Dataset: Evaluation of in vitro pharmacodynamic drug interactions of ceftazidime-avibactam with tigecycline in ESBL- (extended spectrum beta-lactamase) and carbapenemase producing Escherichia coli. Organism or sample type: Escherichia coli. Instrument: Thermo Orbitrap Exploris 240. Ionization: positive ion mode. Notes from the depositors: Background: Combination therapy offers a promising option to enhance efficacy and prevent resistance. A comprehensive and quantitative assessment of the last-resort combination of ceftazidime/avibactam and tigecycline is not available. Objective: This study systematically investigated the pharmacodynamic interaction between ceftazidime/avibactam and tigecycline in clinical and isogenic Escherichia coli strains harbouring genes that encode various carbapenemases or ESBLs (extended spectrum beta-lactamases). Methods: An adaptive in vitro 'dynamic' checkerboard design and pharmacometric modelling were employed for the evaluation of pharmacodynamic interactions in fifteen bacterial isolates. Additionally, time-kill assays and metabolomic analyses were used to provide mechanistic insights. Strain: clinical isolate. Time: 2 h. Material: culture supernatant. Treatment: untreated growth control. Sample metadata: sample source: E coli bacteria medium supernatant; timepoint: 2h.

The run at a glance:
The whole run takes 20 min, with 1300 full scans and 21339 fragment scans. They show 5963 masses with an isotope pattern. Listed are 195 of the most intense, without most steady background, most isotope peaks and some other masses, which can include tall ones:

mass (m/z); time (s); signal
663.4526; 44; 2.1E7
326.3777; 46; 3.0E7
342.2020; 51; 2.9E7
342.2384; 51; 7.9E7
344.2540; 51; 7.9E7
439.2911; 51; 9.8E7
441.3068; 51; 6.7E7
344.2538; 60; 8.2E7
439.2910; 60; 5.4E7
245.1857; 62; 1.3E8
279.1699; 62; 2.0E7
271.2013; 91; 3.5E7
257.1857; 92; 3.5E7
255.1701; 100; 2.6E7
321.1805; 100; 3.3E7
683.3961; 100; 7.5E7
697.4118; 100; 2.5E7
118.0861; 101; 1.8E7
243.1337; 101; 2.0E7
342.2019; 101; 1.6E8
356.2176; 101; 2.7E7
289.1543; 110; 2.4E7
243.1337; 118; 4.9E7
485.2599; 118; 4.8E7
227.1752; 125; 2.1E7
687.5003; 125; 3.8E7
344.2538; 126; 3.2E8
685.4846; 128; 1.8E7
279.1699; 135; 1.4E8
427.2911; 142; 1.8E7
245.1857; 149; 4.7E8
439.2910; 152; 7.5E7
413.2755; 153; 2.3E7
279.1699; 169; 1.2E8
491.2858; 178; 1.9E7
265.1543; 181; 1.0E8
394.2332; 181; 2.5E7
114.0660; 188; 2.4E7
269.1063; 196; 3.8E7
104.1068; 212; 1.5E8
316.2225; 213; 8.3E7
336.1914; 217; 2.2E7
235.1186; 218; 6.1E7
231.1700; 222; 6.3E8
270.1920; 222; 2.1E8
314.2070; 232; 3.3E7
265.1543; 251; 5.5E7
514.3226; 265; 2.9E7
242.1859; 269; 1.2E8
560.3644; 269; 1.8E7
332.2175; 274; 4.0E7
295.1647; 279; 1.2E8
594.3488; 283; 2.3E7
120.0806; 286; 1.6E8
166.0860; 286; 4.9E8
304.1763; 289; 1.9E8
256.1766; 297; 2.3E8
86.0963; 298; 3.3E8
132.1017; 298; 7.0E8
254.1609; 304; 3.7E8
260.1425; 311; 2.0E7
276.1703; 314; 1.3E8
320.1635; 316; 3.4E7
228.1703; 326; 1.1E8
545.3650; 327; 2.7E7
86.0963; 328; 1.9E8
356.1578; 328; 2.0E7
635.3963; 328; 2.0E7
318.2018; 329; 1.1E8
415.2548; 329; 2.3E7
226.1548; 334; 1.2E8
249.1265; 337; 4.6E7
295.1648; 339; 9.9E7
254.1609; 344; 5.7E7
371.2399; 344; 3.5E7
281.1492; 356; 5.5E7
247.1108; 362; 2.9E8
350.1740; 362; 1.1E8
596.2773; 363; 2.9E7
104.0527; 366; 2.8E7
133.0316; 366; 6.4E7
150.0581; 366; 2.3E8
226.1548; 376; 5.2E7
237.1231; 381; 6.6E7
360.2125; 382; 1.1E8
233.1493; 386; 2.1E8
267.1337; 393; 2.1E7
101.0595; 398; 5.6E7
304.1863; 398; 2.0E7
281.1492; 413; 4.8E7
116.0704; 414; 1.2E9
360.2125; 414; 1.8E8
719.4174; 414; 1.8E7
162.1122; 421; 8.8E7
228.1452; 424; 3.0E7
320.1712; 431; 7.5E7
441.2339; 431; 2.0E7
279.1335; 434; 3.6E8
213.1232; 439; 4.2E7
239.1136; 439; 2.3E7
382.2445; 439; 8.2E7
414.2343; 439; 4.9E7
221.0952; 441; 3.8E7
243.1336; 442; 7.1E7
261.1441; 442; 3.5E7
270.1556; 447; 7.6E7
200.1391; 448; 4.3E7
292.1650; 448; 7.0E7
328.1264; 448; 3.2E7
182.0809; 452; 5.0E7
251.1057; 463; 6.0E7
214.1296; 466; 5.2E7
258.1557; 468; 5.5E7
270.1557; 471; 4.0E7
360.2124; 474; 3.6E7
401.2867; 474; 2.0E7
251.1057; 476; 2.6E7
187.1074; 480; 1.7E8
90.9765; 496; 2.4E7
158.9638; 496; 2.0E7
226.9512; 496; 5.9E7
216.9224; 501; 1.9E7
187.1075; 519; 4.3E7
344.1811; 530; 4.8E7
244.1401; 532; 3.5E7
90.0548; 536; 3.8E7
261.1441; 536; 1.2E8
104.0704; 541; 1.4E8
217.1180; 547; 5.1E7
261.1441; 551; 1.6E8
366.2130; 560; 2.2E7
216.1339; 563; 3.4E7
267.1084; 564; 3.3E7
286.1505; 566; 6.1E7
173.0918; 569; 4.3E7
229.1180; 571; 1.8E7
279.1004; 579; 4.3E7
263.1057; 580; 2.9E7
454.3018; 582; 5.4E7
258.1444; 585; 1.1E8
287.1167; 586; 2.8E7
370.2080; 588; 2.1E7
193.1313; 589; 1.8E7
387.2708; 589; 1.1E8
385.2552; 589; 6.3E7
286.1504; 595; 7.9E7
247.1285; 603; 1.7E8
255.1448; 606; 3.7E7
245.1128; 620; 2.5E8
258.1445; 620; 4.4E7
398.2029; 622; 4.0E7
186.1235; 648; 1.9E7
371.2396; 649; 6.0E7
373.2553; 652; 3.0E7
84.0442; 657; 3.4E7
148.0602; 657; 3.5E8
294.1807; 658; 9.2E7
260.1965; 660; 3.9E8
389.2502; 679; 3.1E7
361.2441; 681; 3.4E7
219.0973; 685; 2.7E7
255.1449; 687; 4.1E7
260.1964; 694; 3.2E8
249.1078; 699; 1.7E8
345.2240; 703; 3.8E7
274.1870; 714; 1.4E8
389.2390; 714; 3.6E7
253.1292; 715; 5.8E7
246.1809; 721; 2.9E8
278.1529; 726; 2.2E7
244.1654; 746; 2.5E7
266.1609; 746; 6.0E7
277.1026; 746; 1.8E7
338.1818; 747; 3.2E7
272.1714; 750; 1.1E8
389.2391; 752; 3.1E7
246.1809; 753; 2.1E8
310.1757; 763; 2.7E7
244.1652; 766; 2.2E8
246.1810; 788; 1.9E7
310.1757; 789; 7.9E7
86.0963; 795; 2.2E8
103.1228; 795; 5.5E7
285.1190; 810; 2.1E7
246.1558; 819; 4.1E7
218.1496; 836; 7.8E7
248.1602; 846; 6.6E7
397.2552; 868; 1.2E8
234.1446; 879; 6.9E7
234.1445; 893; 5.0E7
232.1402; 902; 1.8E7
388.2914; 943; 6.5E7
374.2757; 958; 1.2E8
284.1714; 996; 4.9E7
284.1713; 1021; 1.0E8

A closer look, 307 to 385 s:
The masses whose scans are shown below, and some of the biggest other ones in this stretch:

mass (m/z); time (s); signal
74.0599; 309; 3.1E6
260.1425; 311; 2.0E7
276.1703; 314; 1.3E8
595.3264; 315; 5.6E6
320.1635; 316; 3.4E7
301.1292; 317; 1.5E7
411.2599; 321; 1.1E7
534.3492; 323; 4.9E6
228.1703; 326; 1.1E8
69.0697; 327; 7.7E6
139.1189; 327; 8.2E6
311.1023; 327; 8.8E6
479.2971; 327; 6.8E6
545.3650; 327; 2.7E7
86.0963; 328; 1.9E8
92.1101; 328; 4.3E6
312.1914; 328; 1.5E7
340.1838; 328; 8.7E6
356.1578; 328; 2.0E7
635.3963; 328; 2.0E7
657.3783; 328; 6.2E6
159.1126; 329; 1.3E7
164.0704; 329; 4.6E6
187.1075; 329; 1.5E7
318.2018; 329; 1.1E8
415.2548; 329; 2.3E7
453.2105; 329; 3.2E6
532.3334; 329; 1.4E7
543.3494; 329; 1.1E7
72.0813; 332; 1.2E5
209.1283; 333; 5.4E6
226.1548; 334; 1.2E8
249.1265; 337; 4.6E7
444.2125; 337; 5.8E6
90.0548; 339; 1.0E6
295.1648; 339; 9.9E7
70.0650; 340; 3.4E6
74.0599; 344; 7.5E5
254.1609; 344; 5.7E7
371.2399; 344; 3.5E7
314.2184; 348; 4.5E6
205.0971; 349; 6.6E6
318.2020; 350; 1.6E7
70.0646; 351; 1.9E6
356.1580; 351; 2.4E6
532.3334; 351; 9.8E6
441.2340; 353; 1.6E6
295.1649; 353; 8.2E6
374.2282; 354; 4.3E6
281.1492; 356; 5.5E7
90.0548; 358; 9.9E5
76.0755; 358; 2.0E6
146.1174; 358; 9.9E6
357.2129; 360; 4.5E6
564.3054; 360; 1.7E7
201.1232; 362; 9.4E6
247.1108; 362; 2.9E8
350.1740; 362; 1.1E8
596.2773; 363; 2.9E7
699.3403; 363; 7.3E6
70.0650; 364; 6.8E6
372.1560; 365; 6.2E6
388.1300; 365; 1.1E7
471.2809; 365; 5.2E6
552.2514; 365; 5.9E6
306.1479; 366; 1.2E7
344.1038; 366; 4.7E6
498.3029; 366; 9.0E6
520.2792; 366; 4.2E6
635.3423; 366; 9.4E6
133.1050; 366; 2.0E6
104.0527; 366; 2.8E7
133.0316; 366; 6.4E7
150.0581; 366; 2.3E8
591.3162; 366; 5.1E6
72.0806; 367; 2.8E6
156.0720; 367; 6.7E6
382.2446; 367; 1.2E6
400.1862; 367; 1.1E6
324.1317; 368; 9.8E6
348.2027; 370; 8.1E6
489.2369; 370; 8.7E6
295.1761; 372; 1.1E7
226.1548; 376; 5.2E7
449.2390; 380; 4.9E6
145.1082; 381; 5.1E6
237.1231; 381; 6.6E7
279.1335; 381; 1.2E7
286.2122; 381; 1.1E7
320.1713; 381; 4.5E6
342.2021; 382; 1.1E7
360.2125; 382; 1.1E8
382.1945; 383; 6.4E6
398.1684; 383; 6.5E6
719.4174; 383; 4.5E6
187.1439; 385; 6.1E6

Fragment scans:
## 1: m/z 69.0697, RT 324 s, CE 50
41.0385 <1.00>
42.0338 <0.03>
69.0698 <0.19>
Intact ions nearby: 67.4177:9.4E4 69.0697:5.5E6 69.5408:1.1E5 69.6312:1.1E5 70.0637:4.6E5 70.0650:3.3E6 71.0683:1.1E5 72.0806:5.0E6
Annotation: Ion formula probably C5H9+. May be an in-source fragment.
Annotated peaks:
  m/z 41.0385 C3H5+
  m/z 69.0698 C5H9+ (precursor)

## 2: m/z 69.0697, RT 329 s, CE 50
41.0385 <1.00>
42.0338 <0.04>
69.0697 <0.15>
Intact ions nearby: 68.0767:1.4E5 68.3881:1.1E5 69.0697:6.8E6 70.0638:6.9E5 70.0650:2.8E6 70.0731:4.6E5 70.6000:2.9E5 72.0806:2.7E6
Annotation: Ion formula probably C5H9+.
Annotated peaks:
  m/z 41.0385 C3H5+
  m/z 69.0697 C5H9+ (precursor)
Candidates for C5H10O [M+H-H2O]+, with the chance of each:
  2-methyl-3-buten-2-ol, C=CC(C)(C)O (11%)
  PRENOL, CC(C)=CCO (4%)
  something else (85%)

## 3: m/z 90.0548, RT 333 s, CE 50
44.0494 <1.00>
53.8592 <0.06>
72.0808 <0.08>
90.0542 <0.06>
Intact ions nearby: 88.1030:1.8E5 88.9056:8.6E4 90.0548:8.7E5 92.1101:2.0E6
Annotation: Ion formula C3H8NO2+; adduct and structure open. Class: Carboxylic acids and derivatives. May be an in-source fragment.
Annotated peaks:
  m/z 44.0494 C2H6N+
  m/z 90.0542 C3H8NO2+ (precursor)

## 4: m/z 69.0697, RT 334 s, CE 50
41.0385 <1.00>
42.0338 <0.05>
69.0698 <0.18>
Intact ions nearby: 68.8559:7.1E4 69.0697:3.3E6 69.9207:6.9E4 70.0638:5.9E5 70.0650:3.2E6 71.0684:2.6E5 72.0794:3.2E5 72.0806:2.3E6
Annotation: Ion formula probably C5H9+.
Annotated peaks:
  m/z 41.0385 C3H5+
  m/z 69.0698 C5H9+ (precursor)
Candidates for C5H10O [M+H-H2O]+, with the chance of each:
  2-methyl-3-buten-2-ol, C=CC(C)(C)O (11%)
  PRENOL, CC(C)=CCO (4%)
  something else (85%)

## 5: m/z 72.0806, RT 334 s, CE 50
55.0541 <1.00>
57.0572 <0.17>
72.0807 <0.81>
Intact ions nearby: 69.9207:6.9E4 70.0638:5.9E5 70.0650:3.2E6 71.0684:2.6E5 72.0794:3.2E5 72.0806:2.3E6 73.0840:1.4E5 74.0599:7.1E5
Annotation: Ion formula C4H10N+; adduct and structure open.
Annotated peaks:
  m/z 55.0541 C4H7+
  m/z 72.0807 C4H10N+ (precursor)

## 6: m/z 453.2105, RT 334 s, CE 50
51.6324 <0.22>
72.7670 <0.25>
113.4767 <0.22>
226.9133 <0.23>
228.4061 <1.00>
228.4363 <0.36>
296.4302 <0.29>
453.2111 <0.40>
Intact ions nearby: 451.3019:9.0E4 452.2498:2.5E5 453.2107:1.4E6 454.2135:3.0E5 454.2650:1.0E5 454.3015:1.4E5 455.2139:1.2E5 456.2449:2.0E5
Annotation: Ion formula C19H34KN4O6+; adduct and structure open. This ion alone may not settle the call. Much of the strong signal is not assigned to this ion.

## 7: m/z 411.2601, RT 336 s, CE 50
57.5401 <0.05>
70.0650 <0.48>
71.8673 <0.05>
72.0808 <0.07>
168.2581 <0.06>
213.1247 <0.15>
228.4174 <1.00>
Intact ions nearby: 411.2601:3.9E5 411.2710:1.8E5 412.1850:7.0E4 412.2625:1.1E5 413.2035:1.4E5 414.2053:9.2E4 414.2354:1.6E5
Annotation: Ion formula C20H35N4O5+; adduct and structure open. Much of the strong signal is not assigned to this ion.

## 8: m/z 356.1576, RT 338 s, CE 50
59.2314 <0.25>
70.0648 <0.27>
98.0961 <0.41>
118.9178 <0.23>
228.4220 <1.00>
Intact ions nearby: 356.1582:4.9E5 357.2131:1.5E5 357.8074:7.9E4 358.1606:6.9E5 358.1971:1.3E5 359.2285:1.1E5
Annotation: Ion formula C14H27KN3O5+; adduct and structure open. This ion alone may not settle the call. Much of the strong signal is not assigned to this ion.

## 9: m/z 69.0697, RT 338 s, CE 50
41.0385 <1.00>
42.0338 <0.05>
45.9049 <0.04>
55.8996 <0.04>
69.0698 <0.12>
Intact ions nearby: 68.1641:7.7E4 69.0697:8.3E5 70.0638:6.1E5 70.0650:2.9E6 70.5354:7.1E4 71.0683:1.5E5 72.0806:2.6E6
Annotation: Ion formula probably C5H9+. May be an in-source fragment.
Annotated peaks:
  m/z 41.0385 C3H5+
  m/z 69.0698 C5H9+ (precursor)

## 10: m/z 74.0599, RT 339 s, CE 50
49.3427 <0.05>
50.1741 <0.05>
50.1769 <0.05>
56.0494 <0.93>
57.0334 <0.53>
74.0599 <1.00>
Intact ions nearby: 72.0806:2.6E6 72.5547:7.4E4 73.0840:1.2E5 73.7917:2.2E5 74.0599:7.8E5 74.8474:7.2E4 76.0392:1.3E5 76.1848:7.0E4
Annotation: Ion formula C3H8NO+; adduct and structure open. May be an in-source fragment.
Annotated peaks:
  m/z 56.0494 C3H6N+
  m/z 57.0334 C3H5O+
  m/z 74.0599 C3H8NO+ (precursor)

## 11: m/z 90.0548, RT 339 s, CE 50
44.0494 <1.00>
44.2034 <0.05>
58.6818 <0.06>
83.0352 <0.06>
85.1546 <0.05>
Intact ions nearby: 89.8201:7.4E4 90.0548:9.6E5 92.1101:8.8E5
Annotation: Ion formula C3H8NO2+; adduct and structure open. This scan alone may not settle the call.
Annotated peaks:
  m/z 44.0494 C2H6N+
Candidates for C3H7NO2 [M+H]+, with the chance of each:
  Alanine, CC(N)C(=O)O (6%)
  beta-Alanine, NCCC(=O)O (3%)
  Sarcosine, CNCC(=O)O (3%)
  something else (88%)

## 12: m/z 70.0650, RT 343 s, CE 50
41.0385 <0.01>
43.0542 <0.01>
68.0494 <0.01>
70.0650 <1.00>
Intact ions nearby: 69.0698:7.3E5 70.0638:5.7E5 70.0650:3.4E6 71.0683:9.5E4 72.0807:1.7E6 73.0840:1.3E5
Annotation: Ion formula C4H8N+; adduct and structure open. May be an in-source fragment.
Annotated peaks:
  m/z 41.0385 C3H5+
  m/z 43.0542 C3H7+
  m/z 70.0650 C4H8N+ (precursor)

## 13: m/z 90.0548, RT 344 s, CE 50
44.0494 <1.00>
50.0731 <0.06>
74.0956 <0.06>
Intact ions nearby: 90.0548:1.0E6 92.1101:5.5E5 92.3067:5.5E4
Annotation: C3H8NO2+; most likely C3H7NO2 as [M+H]+. No structure assigned. This scan alone may not settle the call.
Annotated peaks:
  m/z 44.0494 C2H6N+
Candidates for C3H7NO2 [M+H]+, with the chance of each:
  Alanine, CC(N)C(=O)O (31%)
  beta-Alanine, NCCC(=O)O (3%)
  Sarcosine, CNCC(=O)O (3%)
  something else (63%)

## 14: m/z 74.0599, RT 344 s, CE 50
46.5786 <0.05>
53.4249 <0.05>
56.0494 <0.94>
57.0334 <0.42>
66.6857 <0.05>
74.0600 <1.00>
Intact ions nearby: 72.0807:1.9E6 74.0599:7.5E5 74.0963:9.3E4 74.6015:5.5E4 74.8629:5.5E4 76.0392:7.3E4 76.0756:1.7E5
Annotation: Ion formula C3H8NO+; adduct and structure open. May be an in-source fragment.
Annotated peaks:
  m/z 56.0494 C3H6N+
  m/z 57.0334 C3H5O+
  m/z 74.0600 C3H8NO+ (precursor)

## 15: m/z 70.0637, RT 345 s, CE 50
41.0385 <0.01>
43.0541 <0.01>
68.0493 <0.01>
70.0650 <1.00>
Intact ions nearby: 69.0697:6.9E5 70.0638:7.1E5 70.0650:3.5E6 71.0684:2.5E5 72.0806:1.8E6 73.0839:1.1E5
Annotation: Ion formula probably C4H8N+.
Annotated peaks:
  m/z 41.0385 C3H5+
  m/z 43.0541 C3H7+
  m/z 70.0650 C4H8N+ (precursor)

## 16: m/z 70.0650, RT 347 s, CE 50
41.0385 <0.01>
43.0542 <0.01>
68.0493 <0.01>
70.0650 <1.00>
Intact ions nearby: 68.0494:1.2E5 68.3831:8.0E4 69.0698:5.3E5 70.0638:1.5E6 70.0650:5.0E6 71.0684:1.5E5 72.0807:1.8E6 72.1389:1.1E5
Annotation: Ion formula C4H8N+; adduct and structure open. May be an in-source fragment.
Annotated peaks:
  m/z 41.0385 C3H5+
  m/z 43.0542 C3H7+
  m/z 70.0650 C4H8N+ (precursor)

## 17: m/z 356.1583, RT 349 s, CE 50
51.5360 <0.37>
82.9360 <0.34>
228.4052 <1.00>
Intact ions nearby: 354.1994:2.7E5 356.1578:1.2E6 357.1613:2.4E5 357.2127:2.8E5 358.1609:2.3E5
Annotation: Ion formula probably C14H27KN3O5+. This ion alone may not settle the call. Much of the strong signal is not assigned to this ion.

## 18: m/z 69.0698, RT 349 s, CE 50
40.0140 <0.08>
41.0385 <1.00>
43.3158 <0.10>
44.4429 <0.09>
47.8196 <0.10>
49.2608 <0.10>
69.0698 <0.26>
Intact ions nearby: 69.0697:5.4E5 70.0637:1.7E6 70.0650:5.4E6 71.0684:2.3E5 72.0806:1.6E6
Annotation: Ion formula C5H9+; adduct and structure open. This scan alone may not settle the call.
Annotated peaks:
  m/z 41.0385 C3H5+
  m/z 69.0698 C5H9+ (precursor)

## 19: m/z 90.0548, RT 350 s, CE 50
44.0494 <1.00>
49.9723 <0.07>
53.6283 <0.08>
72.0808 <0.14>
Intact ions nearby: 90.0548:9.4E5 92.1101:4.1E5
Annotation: Ion formula C3H8NO2+; adduct and structure open. Class: Carboxylic acids and derivatives. May be an in-source fragment.
Annotated peaks:
  m/z 44.0494 C2H6N+

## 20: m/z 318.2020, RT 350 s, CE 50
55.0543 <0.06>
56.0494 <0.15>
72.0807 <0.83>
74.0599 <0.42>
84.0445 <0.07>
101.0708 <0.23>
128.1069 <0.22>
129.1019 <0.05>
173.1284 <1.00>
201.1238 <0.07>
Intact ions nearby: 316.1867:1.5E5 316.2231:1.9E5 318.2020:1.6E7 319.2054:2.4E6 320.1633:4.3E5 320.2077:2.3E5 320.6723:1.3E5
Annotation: Tentatively Thr-Val-Val, CC(C)C(NC(=O)C(NC(=O)C(N)C(C)O)C(C)C)C(=O)O or a related isomer (C14H27N3O5, [M+H]+). Class: Polypeptides.
Annotated peaks:
  m/z 55.0543 C4H7+
  m/z 56.0494 C3H6N+
  m/z 72.0807 C4H10N+
  m/z 74.0599 C3H8NO+
  m/z 84.0445 C4H6NO+
  m/z 101.0708 C4H9N2O+
  m/z 128.1069 C7H14NO+
  m/z 129.1019 C6H13N2O+
  m/z 173.1284 C8H17N2O2+
  m/z 201.1238 C9H17N2O3+

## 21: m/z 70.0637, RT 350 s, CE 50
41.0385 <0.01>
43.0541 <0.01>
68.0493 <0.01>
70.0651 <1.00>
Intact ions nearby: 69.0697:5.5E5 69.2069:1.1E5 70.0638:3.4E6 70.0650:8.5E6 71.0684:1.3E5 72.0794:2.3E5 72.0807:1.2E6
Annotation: Ion formula probably C4H8N+.
Annotated peaks:
  m/z 41.0385 C3H5+
  m/z 43.0541 C3H7+
  m/z 70.0651 C4H8N+ (precursor)

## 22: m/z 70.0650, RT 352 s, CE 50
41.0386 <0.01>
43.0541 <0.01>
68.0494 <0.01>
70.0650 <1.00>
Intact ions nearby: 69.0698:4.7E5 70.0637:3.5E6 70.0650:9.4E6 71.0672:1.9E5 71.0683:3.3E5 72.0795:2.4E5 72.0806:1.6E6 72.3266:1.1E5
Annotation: Ion formula C4H8N+; adduct and structure open.
Annotated peaks:
  m/z 41.0386 C3H5+
  m/z 43.0541 C3H7+
  m/z 70.0650 C4H8N+ (precursor)

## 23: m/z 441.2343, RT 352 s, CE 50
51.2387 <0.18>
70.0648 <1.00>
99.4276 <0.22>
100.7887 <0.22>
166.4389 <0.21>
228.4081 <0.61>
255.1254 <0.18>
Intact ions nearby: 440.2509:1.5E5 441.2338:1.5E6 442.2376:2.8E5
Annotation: Ion formula C20H33N4O7+; adduct and structure open. This scan alone may not settle the call. Much of the strong signal is not assigned to this ion.

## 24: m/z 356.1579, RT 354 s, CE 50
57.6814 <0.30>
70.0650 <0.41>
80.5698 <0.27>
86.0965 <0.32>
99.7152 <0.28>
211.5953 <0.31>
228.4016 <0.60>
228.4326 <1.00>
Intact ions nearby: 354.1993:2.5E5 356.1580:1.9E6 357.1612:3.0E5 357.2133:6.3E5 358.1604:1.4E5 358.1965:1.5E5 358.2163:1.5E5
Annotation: Appears at about the same time as scan 20, and the two masses fit one molecule, C14H27N3O5, as [M+H]+ there and [M+K]+ here. That would make the ion C14H27KN3O5+.

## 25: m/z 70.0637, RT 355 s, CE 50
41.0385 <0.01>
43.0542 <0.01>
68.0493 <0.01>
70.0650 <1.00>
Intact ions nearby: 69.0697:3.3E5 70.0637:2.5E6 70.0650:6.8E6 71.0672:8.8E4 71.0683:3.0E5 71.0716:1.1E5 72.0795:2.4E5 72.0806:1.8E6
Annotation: Ion formula probably C4H8N+.
Annotated peaks:
  m/z 41.0385 C3H5+
  m/z 43.0542 C3H7+
  m/z 70.0650 C4H8N+ (precursor)

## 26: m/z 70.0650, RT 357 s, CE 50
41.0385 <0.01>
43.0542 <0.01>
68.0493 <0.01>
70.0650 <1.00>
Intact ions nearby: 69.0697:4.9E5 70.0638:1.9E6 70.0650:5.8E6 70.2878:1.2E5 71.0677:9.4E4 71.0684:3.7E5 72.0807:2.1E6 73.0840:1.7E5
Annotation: Ion formula C4H8N+; adduct and structure open. May be an in-source fragment.
Annotated peaks:
  m/z 41.0385 C3H5+
  m/z 43.0542 C3H7+
  m/z 70.0650 C4H8N+ (precursor)

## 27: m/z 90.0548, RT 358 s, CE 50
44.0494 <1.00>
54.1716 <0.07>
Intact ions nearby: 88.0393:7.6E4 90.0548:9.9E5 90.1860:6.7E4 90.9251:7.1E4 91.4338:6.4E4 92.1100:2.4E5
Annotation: Ion formula C3H8NO2+; adduct and structure open. This scan alone may not settle the call.
Annotated peaks:
  m/z 44.0494 C2H6N+
Candidates for C3H7NO2 [M+H]+, with the chance of each:
  Alanine, CC(N)C(=O)O (29%)
  something else (71%)

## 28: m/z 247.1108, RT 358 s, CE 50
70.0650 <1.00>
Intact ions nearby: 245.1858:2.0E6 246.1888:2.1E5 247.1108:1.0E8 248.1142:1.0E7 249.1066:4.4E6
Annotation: Tentatively Methionylproline, CSCCC(N)C(=O)N1CCCC1C(=O)O or a related isomer (C10H18N2O3S, [M+H]+). Class: Carboxylic acids and derivatives. This scan alone may not settle the call.
Annotated peaks:
  m/z 70.0650 C4H8N+

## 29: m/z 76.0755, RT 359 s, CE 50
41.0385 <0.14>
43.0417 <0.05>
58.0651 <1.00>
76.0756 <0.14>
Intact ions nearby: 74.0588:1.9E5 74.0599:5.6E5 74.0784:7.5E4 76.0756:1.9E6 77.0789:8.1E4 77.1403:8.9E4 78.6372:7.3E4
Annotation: Likely 1-Amino-2-propanol, CC(O)CN (C3H9NO, [M+H]+). Class: Organonitrogen compounds.
Annotated peaks:
  m/z 41.0385 C3H5+
  m/z 58.0651 C3H8N+
  m/z 76.0756 C3H10NO+ (precursor)
Candidates for C3H9NO [M+H]+, with the chance of each:
  1-Amino-2-propanol, CC(O)CN (71%)
  Alaninol, CC(N)CO (3%)
  something else (26%)

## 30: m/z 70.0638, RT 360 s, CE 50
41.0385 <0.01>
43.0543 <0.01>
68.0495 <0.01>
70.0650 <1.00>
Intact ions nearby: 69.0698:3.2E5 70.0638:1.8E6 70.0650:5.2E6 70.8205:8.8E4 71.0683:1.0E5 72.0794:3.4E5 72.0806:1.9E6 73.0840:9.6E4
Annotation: Ion formula probably C4H8N+.
Annotated peaks:
  m/z 41.0385 C3H5+
  m/z 43.0543 C3H7+
  m/z 70.0650 C4H8N+ (precursor)

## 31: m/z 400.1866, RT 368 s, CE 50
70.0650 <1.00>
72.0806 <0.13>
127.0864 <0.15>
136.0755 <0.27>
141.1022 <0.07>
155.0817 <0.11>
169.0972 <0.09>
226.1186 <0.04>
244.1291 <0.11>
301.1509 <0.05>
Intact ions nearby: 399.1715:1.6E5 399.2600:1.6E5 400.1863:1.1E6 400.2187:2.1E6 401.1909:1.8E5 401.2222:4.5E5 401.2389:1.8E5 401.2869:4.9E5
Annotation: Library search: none. Formula: undetermined. Low-mass fragments fit 169.0972 C8H13N2O2+, 155.0817 C7H11N2O2+, 141.1022 C7H13N2O+, 136.0755 C8H10NO+, 127.0864 C6H11N2O+, 72.0806 C4H10N+, 70.0650 C4H8N+. Commonly read as 136.0755 (tyrosine immonium), 70.0650 (proline immonium), though other structures fit. The spectrum may be mixed.

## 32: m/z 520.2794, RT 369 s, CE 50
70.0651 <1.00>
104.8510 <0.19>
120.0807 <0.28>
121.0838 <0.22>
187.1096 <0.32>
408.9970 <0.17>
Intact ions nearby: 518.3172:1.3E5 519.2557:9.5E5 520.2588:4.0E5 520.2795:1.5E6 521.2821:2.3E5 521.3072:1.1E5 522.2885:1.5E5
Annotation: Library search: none. Formula: undetermined. Low-mass fragments fit 120.0807 C8H10N+, 70.0651 C4H8N+. Commonly read as 120.0807 (phenylalanine immonium), 70.0651 (proline immonium), though other structures fit.

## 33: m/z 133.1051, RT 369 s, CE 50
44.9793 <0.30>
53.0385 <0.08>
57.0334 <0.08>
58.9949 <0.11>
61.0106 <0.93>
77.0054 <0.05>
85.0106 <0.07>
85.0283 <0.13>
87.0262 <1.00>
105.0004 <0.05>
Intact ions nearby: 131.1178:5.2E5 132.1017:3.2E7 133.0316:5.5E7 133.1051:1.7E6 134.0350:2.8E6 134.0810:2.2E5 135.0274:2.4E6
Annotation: Ion formula C6H14NO2+; adduct and structure open. The selected precursor is its M+1 isotope peak. The spectrum may be mixed.

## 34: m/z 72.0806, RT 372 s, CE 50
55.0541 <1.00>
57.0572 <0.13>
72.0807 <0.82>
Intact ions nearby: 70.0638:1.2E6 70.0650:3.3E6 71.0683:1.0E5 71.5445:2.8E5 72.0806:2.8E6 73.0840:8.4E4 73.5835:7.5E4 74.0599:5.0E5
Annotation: Ion formula C4H10N+; adduct and structure open.
Annotated peaks:
  m/z 55.0541 C4H7+
  m/z 72.0807 C4H10N+ (precursor)

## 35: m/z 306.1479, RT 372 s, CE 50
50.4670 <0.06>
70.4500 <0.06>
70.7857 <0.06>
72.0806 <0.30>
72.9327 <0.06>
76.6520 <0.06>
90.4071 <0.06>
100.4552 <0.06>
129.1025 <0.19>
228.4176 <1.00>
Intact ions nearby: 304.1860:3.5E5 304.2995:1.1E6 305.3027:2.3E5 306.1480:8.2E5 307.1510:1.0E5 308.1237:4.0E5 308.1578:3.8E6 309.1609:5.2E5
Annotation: Ion formula probably C12H24N3O4S+. Much of the strong signal is not assigned to this ion.

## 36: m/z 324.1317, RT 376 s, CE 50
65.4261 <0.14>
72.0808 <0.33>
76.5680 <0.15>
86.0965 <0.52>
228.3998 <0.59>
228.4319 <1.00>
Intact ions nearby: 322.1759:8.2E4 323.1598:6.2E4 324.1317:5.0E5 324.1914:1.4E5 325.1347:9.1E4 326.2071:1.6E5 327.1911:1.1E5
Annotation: Ion formula C13H23KN3O4+; adduct and structure open. This ion alone may not settle the call. Much of the strong signal is not assigned to this ion.

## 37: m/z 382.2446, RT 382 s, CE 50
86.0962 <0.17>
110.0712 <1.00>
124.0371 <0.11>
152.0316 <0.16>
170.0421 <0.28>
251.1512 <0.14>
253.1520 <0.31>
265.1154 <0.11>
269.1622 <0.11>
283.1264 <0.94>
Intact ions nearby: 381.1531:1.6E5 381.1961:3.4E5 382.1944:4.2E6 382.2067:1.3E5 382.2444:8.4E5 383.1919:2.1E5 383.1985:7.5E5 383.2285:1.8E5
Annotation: Tentatively CCC(C)C(N)C(=O)NC(Cc1cnc[nH]1)C(=O)NC(CC(C)C)C(=O)O or a related isomer (C18H31N5O4, [M+H]+). Class: Polypeptides. The spectrum may be mixed.
Annotated peaks:
  m/z 86.0962 C5H12N+
  m/z 110.0712 C5H8N3+
  m/z 124.0371 C4H4N4O+•
  m/z 251.1512 C14H21NO3+•
  m/z 269.1622 C14H23NO4+•
  m/z 283.1264 C11H17N5O4+•

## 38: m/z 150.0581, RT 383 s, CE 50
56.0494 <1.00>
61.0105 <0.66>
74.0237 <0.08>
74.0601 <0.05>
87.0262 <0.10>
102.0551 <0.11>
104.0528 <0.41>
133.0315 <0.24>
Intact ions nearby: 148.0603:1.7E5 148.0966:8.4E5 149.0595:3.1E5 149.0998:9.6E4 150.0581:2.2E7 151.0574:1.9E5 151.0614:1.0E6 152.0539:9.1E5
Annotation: Methionine, C5H11NO2S, [M+H]+, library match (level 2). SMILES CSCCC(N)C(=O)O. Compound class: Organic acids and derivatives > Carboxylic acids and derivatives.
Annotated peaks:
  m/z 56.0494 C3H6N+
  m/z 61.0105 C2H5S+
  m/z 74.0237 C2H4NO2+
  m/z 74.0601 C3H8NO+
  m/z 87.0262 C4H7S+
  m/z 102.0551 C4H8NO2+
  m/z 104.0528 C4H10NS+
  m/z 133.0315 C5H9O2S+

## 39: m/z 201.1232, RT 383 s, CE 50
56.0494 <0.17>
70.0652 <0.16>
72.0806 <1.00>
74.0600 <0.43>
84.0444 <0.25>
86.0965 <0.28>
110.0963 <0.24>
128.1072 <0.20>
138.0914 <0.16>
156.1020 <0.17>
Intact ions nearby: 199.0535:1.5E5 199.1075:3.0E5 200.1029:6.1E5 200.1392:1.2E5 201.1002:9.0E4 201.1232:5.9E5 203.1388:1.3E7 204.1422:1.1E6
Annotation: Ion formula C9H17N2O3+; adduct and structure open. Class: Carboxylic acids and derivatives.
Annotated peaks:
  m/z 56.0494 C3H6N+
  m/z 70.0652 C4H8N+
  m/z 72.0806 C4H10N+
  m/z 74.0600 C3H8NO+
  m/z 84.0444 C4H6NO+
  m/z 86.0965 C5H12N+
  m/z 110.0963 C7H12N+
  m/z 128.1072 C7H14NO+
  m/z 138.0914 C8H12NO+
  m/z 156.1020 C8H14NO2+

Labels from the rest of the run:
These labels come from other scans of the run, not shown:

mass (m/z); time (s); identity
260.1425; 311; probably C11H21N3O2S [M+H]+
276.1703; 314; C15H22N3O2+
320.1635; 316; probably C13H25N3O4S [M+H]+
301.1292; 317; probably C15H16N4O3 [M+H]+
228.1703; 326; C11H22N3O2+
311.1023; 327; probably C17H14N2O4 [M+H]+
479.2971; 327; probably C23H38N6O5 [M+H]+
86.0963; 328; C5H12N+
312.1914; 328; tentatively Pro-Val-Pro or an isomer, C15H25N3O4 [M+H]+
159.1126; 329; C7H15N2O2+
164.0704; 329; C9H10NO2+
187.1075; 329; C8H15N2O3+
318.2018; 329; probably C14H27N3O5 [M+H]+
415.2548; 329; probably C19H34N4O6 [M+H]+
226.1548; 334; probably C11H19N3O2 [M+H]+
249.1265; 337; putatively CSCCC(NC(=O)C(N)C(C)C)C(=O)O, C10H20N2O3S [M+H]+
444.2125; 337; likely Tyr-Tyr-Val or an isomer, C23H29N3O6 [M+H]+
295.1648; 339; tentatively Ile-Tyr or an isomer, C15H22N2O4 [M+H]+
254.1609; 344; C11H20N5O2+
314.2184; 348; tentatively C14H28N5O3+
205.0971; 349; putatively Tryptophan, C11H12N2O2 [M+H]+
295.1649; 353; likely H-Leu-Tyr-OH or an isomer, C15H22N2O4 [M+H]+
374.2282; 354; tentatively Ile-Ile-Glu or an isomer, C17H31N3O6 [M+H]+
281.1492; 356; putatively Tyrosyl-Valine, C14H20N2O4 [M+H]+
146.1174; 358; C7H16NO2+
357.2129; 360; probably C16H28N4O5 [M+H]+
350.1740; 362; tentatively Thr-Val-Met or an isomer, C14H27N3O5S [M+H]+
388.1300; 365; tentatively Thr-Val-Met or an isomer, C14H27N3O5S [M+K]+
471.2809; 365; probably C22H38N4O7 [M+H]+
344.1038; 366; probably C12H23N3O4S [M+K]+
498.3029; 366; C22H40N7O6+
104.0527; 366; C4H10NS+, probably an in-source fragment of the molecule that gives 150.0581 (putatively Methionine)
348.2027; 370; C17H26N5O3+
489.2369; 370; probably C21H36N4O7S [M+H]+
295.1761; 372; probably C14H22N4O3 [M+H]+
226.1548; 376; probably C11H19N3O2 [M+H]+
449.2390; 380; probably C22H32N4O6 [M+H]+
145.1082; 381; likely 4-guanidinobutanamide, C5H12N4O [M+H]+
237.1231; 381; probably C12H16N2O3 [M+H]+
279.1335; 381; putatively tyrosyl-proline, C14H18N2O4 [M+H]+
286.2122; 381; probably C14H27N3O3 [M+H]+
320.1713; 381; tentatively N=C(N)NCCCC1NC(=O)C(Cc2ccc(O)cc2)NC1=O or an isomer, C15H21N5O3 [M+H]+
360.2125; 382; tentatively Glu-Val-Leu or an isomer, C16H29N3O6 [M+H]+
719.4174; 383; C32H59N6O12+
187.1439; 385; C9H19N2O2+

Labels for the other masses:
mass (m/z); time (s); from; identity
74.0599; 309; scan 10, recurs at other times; C3H8NO+ (perhaps background, or a peak's tail)
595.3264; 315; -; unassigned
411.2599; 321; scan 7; probably C20H35N4O5+ (the spectrum may be mixed)
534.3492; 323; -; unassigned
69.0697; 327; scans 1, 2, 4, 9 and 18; tentatively C5H9+
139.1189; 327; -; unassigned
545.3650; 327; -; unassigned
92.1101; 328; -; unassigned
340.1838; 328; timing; probably [M+Na]+ of the molecule that gives 318.2018 (C14H27N3O5)
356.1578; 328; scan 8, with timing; probably [M+K]+ of the molecule that gives 318.2018 (C14H27N3O5)
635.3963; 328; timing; probably [2M+H]+ of the molecule that gives 318.2018 (C14H27N3O5)
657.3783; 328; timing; probably [2M+Na]+ of the molecule that gives 318.2018 (C14H27N3O5)
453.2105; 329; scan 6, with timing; probably [M+K]+ of the molecule that gives 415.2548 (C19H34N4O6)
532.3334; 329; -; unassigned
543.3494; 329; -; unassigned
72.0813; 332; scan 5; C4H10N+
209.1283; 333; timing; probably [M+H-NH3]+ of the molecule that gives 226.1548 (C11H19N3O2)
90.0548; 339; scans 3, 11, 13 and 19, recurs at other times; probably C3H7NO2 [M+H]+ (perhaps background, or a peak's tail)
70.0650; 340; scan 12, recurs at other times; C4H8N+ (perhaps background, or a peak's tail)
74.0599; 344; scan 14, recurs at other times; C3H8NO+ (perhaps background, or a peak's tail)
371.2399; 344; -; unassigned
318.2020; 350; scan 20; tentatively Thr-Val-Val or an isomer, C14H27N3O5 [M+H]+
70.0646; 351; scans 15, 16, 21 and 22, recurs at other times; tentatively C4H8N+ (perhaps background, or a peak's tail)
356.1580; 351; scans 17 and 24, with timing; probably [M+K]+ of the molecule that gives 318.2020 (tentatively Thr-Val-Val or an isomer)
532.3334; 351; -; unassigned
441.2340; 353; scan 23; probably C20H33N4O7+ (the spectrum may be mixed)
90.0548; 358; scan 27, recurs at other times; probably C3H8NO2+ (perhaps background, or a peak's tail)
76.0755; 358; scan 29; likely 1-Amino-2-propanol, C3H9NO [M+H]+
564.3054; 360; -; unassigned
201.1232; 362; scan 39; C9H17N2O3+
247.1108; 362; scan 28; tentatively Methionylproline or an isomer, C10H18N2O3S [M+H]+
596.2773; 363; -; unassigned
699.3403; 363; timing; probably [2M+H]+ of the molecule that gives 350.1740 (tentatively Thr-Val-Met or an isomer)
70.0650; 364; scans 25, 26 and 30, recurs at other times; tentatively C4H8N+ (perhaps background, or a peak's tail)
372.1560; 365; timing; probably [M+Na]+ of the molecule that gives 388.1300 (tentatively Thr-Val-Met or an isomer)
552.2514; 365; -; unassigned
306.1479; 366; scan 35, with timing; probably [M+H]+ of the molecule that gives 344.1038 (C12H23N3O4S)
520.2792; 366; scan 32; unassigned
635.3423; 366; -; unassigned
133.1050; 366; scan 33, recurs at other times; perhaps an isotope peak of C6H14NO2+ (perhaps background, or a peak's tail)
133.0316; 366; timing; probably [M+H-NH3]+ of the molecule that gives 150.0581 (putatively Methionine)
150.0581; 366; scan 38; putatively Methionine, C5H11NO2S [M+H]+
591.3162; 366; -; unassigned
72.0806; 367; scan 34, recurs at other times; C4H10N+ (perhaps background, or a peak's tail)
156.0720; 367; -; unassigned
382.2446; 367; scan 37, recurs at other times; tentatively CCC(C)C(N)C(=O)NC(Cc1cnc[nH]1)C(=O)NC(CC(C)C)C(=O)O or an isomer, C18H31N5O4 [M+H]+ (the spectrum may be mixed) (perhaps background, or a peak's tail)
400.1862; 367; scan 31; unassigned
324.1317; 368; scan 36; probably C13H23KN3O4+ (the spectrum may be mixed)
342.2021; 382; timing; probably [M+H-H2O]+ of the molecule that gives 360.2125 (tentatively Glu-Val-Leu or an isomer)
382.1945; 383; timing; probably [M+Na]+ of the molecule that gives 360.2125 (tentatively Glu-Val-Leu or an isomer)
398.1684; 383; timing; probably [M+K]+ of the molecule that gives 360.2125 (tentatively Glu-Val-Leu or an isomer)

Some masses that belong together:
- At 329 s, 5 masses probably come from one molecule, C14H27N3O5: 318.2018 [M+H]+, 340.1838 [M+Na]+, 356.1578 [M+K]+, 635.3963 [2M+H]+ and 657.3783 [2M+Na]+.
- At 329 s, 2 masses probably come from one molecule, C19H34N4O6: 415.2548 [M+H]+ and 453.2105 [M+K]+.
- At 334 s, 2 masses probably come from one molecule, C11H19N3O2: 226.1548 [M+H]+ and 209.1283 [M+H-NH3]+.
- At 350 s, 2 masses probably come from one molecule, tentatively Thr-Val-Val or an isomer (C14H27N3O5): 318.2020 [M+H]+ and 356.1580 [M+K]+.
- At 362 s, 2 masses probably come from one molecule, tentatively Thr-Val-Met or an isomer (C14H27N3O5S): 350.1740 [M+H]+ and 699.3403 [2M+H]+.
- At 365 s, 2 masses probably come from one molecule, tentatively Thr-Val-Met or an isomer (C14H27N3O5S): 388.1300 [M+K]+ and 372.1560 [M+Na]+.
- At 366 s, 2 masses probably come from one molecule, C12H23N3O4S: 344.1038 [M+K]+ and 306.1479 [M+H]+.
- At 366 s, 3 masses probably come from one molecule, putatively Methionine (C5H11NO2S): 150.0581 [M+H]+, 133.0316 [M+H-NH3]+ and 104.0527 fragment.
- At 382 s, 4 masses probably come from one molecule, tentatively Glu-Val-Leu or an isomer (C16H29N3O6): 360.2125 [M+H]+, 382.1945 [M+Na]+, 398.1684 [M+K]+ and 342.2021 [M+H-H2O]+.